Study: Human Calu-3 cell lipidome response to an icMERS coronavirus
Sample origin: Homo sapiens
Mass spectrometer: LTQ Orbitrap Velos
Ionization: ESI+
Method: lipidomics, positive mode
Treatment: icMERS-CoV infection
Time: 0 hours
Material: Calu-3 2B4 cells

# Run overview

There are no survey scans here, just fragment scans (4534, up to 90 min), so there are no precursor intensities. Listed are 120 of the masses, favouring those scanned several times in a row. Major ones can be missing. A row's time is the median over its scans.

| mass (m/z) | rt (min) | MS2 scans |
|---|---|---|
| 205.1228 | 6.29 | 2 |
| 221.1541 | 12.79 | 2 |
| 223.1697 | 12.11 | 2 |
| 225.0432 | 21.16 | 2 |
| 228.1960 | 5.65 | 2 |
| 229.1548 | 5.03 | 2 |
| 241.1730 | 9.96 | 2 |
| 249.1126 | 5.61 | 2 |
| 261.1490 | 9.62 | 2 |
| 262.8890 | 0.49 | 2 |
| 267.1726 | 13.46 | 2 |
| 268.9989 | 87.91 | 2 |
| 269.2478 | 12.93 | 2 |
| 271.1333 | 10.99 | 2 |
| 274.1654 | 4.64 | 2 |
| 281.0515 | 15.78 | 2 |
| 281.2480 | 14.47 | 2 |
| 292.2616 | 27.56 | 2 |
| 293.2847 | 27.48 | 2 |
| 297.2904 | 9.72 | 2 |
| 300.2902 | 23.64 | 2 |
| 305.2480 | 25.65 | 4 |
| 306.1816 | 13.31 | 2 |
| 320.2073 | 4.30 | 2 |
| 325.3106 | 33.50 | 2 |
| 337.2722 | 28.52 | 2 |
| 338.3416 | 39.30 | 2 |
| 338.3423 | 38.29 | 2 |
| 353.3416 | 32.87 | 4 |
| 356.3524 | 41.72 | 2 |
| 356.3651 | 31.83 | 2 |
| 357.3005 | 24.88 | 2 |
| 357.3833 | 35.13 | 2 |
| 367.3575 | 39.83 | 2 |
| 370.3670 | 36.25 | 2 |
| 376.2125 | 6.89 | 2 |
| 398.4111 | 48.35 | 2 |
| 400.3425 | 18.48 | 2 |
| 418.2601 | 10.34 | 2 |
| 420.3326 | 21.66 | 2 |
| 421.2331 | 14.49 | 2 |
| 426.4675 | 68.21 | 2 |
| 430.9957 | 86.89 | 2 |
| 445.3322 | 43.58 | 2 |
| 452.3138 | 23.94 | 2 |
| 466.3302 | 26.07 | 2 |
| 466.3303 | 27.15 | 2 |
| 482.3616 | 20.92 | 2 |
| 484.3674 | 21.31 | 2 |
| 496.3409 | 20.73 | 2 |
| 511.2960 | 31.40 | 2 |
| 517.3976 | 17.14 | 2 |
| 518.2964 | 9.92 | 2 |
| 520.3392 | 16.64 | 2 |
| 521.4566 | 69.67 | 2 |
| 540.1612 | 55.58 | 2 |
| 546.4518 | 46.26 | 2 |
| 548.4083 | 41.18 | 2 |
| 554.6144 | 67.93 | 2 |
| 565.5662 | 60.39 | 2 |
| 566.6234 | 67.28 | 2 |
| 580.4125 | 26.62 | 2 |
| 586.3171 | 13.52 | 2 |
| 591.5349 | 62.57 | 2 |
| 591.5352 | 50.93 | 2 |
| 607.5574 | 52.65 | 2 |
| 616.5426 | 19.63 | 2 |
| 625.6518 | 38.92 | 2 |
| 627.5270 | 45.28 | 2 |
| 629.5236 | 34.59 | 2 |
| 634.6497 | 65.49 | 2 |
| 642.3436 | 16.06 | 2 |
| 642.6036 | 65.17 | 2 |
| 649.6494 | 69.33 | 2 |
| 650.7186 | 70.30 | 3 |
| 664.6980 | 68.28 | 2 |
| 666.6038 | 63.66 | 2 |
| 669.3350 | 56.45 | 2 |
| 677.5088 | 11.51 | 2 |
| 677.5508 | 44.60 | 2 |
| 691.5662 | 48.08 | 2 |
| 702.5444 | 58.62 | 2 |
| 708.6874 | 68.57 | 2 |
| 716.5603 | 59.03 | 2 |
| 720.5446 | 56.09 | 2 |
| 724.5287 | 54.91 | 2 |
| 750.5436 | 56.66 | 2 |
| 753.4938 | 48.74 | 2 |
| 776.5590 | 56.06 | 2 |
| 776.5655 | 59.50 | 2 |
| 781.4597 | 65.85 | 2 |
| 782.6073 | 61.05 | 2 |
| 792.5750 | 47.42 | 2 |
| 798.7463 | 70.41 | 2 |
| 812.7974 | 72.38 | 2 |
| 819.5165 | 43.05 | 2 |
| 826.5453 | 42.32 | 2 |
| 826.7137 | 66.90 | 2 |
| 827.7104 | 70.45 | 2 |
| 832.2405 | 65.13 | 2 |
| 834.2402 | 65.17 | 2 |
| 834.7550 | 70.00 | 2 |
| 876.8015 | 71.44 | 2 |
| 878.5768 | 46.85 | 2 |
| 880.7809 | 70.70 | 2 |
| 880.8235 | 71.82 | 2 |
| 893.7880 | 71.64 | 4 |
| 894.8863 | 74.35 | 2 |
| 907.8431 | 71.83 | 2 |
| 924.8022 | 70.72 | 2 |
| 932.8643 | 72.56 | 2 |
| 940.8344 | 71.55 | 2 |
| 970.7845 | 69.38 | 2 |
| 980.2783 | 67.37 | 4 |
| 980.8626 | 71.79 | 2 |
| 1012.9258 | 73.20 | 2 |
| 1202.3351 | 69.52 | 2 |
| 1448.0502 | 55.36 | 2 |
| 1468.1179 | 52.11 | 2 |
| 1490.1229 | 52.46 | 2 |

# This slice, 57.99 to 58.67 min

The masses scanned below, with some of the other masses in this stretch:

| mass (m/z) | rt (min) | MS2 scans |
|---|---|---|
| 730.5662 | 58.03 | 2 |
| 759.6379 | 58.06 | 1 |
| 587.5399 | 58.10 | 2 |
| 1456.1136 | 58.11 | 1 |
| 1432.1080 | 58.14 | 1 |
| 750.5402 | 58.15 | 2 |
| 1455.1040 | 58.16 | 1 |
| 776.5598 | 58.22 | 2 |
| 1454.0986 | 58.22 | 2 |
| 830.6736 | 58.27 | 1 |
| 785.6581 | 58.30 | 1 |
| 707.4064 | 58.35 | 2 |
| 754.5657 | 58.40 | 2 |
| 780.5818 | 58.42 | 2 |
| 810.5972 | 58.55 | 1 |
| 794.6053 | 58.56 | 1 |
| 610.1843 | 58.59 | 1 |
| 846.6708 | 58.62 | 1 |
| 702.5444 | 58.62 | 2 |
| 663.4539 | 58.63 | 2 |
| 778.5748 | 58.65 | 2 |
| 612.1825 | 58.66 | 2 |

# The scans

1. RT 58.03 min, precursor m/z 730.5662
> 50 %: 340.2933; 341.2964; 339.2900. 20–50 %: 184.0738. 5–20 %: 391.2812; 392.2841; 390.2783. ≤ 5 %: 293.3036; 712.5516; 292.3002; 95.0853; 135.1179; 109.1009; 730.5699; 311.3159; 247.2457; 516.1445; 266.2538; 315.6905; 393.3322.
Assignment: Best ion formula, uncertain: C41H79NO7P+. What was isolated is the M+2 isotope of that ion.

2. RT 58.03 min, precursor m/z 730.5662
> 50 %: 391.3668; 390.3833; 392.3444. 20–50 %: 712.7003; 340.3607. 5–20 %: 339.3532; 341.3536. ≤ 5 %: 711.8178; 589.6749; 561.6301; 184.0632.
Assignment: Best ion formula, uncertain: C41H79NO7P+. What was isolated is the M+2 isotope of that ion.

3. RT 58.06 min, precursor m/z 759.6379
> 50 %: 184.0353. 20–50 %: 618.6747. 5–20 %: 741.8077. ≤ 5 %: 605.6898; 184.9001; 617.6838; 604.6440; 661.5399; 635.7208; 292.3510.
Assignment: Best ion formula, uncertain: C43H88N2O6P+. A better scan would help confirm this.

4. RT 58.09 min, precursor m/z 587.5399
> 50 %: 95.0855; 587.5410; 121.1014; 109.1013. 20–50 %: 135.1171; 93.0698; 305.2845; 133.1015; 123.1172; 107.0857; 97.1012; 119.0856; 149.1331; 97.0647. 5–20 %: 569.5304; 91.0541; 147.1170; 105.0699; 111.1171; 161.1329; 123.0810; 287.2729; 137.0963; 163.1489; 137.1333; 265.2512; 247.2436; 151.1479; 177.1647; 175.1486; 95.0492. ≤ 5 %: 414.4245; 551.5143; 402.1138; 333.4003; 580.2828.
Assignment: Best ion formula, uncertain: C39H71O3+.
Annotated peaks:
  587.5410: precursor
  569.5304: C39H69O2+ (H2O lost)
  305.2845: C21H37O+
  287.2729: C21H35+
  177.1647: C13H21+
  175.1486: C13H19+
  163.1489: C12H19+
  161.1329: C12H17+
  151.1479: C11H19+
  149.1331: C11H17+
  147.1170: C11H15+
  137.1333: C10H17+
  137.0963: C9H13O+
  135.1171: C10H15+
  133.1015: C10H13+
  123.1172: C9H15+
  123.0810: C8H11O+
  121.1014: C9H13+
  119.0856: C9H11+
  111.1171: C8H15+
  109.1013: C8H13+
  107.0857: C8H11+
  105.0699: C8H9+
  97.1012: C7H13+
  97.0647: C6H9O+
  95.0855: C7H11+
  95.0492: C6H7O+
  93.0698: C7H9+
  91.0541: C7H7+

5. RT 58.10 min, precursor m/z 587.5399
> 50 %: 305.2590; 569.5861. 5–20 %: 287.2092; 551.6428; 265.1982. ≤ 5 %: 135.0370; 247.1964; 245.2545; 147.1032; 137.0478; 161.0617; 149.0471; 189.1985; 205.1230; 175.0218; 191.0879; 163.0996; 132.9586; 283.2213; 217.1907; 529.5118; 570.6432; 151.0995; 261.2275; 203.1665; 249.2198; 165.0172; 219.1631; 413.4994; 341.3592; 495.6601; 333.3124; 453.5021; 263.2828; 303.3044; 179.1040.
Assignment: Best ion formula, uncertain: C39H71O3+. A better scan would help confirm this. Some main peaks are unassigned, so the spectrum may be mixed.

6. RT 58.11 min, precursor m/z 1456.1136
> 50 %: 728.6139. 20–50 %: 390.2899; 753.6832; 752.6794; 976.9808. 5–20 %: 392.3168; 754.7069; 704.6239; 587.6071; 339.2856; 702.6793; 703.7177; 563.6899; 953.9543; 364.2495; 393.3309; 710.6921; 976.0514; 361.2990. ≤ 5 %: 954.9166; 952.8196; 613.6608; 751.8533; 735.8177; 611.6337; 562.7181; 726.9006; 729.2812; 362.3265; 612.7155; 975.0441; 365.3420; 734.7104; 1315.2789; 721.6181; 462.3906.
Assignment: Best ion formula, uncertain: C82H157N2O14P2+. This ion alone may not settle the call. Some main peaks are unassigned, so the spectrum may be mixed.

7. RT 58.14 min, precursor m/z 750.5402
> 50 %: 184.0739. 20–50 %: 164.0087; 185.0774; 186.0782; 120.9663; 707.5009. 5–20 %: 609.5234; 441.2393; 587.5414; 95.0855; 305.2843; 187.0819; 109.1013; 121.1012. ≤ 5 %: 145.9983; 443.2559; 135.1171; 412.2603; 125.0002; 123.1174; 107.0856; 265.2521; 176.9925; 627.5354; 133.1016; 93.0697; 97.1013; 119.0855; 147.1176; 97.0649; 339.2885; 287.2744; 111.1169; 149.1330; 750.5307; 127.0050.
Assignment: Ion formula C41H78NNaO7P+; adduct and structure open. Class: Glycerophospholipids. A better scan would help confirm this.
Annotated peaks:
  707.5009: C39H73NaO7P+ (C2H5N lost)
  587.5414: C39H71O3+
  305.2843: C21H37O+
  164.0087: C2H8NNaO4P+
  145.9983: C2H6NNaO3P+
  135.1171: C10H15+
  121.1012: C9H13+
  109.1013: C8H13+
  95.0855: C7H11+

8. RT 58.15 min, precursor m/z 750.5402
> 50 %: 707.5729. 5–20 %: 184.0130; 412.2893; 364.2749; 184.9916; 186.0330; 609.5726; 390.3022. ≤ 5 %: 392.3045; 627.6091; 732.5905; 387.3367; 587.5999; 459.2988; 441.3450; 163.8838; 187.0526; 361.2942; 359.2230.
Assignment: Ion formula C41H78NNaO7P+; adduct and structure open. A better scan would help confirm this.

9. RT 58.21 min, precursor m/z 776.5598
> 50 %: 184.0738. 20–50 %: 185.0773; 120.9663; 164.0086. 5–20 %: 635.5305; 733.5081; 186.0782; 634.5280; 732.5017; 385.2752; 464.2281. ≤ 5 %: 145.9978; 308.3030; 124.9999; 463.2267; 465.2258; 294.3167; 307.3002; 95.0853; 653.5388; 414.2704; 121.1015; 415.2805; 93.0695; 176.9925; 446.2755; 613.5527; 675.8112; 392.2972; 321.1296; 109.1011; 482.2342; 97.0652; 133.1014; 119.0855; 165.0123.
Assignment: Best ion formula, uncertain: C45H79NO7P+. A better scan would help confirm this.
Annotated peaks:
  733.5081: C42H72NO7P+•
  385.2752: C25H37O3+
  184.0738: C5H15NO4P+
  124.9999: C2H6O4P+

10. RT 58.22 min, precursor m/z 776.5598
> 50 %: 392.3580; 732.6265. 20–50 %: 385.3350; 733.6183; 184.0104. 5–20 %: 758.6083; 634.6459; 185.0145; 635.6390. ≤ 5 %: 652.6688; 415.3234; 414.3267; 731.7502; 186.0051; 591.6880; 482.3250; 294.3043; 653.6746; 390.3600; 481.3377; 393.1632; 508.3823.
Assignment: A weak lead: PE 40:5, C45H80NO8P, [M+H-H2O]+.
Annotated peaks:
  385.3350: C26H43NO+•

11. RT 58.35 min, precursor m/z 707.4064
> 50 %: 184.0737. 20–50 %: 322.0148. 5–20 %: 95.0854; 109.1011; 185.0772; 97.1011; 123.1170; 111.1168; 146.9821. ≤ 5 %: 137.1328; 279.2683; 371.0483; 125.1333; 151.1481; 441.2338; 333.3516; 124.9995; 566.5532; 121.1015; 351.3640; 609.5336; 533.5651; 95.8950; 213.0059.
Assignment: Small ions: 123.1170 C9H15+, 111.1168 C8H15+, 109.1011 C8H13+, 97.1011 C7H13+, 95.0854 C7H11+. Formula candidates: C44H55N2O6+, score 0.14. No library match.

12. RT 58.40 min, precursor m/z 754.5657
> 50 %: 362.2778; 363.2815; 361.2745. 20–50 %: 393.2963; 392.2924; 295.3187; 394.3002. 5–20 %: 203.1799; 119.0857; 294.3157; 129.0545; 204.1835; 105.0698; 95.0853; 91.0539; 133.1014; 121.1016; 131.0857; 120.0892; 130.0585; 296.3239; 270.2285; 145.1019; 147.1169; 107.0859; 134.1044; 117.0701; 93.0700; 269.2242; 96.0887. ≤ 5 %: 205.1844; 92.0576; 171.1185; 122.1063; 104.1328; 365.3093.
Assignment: Small ions: 147.1169 C11H15+, 145.1019 C11H13+, 133.1014 C10H13+, 131.0857 C10H11+, 121.1016 C9H13+, 119.0857 C9H11+, 117.0701 C9H9+, 107.0859 C8H11+, 105.0698 C8H9+, 95.0853 C7H11+, 93.0700 C7H9+, 91.0539 C7H7+. No confident formula. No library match.

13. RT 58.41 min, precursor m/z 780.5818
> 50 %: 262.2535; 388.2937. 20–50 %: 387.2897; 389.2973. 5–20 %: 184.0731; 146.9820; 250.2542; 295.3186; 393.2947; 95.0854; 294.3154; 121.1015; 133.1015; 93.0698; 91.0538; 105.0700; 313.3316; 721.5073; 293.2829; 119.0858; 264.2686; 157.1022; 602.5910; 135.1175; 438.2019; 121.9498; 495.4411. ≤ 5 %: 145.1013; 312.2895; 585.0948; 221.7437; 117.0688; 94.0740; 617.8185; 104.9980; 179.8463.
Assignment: Best ion formula, uncertain: C45H81NO7P+. What was isolated is the M+2 isotope of that ion.

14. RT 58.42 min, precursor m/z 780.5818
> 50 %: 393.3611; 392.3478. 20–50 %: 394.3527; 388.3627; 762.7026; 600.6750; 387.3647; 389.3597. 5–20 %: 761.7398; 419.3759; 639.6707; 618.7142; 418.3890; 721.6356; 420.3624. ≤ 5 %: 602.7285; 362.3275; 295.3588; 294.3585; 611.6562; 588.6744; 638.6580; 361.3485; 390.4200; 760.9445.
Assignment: Best ion formula, uncertain: C45H81NO7P+. What was isolated is the M+2 isotope of that ion.

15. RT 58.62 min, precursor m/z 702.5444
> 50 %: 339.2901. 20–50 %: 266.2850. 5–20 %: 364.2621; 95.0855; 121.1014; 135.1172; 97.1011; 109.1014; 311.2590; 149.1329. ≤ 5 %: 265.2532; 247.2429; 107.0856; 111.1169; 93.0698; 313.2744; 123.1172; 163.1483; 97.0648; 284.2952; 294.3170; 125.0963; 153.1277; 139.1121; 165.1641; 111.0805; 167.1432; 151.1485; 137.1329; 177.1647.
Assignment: Likely formula C39H76NO7P ([M+H]+, ion C39H77NO7P+). Class: Glycerophospholipids.
Annotated peaks:
  364.2621: C18H39NO4P+
  339.2901: C21H39O3+
  311.2590: C19H35O3+
  266.2850: C18H36N+
  265.2532: C18H33O+
  247.2429: C18H31+
  149.1329: C11H17+
  135.1172: C10H15+
  121.1014: C9H13+
  111.1169: C8H15+
  109.1014: C8H13+
  107.0856: C8H11+
  97.1011: C7H13+
  95.0855: C7H11+

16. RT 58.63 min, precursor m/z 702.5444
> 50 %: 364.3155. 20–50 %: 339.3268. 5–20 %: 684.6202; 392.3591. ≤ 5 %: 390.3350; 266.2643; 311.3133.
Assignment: Ion formula C39H77NO7P+; adduct and structure open. A better scan would help confirm this.

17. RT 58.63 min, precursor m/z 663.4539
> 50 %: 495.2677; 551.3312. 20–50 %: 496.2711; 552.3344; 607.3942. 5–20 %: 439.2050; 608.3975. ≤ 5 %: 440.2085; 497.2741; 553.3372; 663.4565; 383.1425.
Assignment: C42H63O4P, seen as [M+H]+. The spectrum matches Tris(2,4-di-tert-butylphenyl)phosphate, CC(C)(C)c1ccc(OP(=O)(Oc2ccc(C(C)(C)C)cc2C(C)(C)C)Oc2ccc(C(C)(C)C)cc2C(C)(C)C)c(C(C)(C)C)c1 (MSI level 2). Compound class: Organic acids and derivatives > Organic phosphoric acids and derivatives.
Annotated peaks:
  663.4565: precursor
  607.3942: C38H56O4P+ (C4H8 lost)
  551.3312: C34H48O4P+
  495.2677: C30H40O4P+
  439.2050: C26H32O4P+
  383.1425: C22H24O4P+

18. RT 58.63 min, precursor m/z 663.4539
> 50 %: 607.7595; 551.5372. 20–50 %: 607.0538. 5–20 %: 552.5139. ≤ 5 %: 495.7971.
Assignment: Ion formula C42H64O4P+; adduct and structure open. A better scan would help confirm this. Some main peaks are unassigned, so the spectrum may be mixed.

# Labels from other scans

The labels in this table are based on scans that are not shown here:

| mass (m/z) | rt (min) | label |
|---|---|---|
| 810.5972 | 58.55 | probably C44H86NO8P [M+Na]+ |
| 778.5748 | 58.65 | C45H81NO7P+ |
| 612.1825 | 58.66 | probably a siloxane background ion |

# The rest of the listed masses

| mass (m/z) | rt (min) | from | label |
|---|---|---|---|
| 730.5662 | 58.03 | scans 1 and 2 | perhaps an isotope peak of C41H79NO7P+ |
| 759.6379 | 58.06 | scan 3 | tentatively C43H88N2O6P+ |
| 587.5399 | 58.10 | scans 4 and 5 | tentatively C39H71O3+ |
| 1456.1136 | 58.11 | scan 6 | tentatively C82H157N2O14P2+ (the spectrum may be mixed) |
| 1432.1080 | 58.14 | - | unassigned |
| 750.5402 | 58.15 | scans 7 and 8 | probably C41H78NNaO7P+ |
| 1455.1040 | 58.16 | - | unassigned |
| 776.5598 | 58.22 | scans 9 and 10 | tentatively PE 40:5, C45H80NO8P [M+H-H2O]+ |
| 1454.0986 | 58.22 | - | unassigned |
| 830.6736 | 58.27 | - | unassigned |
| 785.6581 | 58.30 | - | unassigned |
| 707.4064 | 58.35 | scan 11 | unassigned |
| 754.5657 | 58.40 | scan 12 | unassigned |
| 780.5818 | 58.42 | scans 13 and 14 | perhaps an isotope peak of C45H81NO7P+ |
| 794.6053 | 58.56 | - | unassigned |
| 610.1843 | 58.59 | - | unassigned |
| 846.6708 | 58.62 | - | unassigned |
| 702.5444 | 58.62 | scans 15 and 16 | probably C39H76NO7P [M+H]+ |
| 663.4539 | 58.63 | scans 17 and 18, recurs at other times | putatively Tris(2,4-di-tert-butylphenyl)phosphate, C42H63O4P [M+H]+, usually a lab contaminant (perhaps background, or a peak's tail) |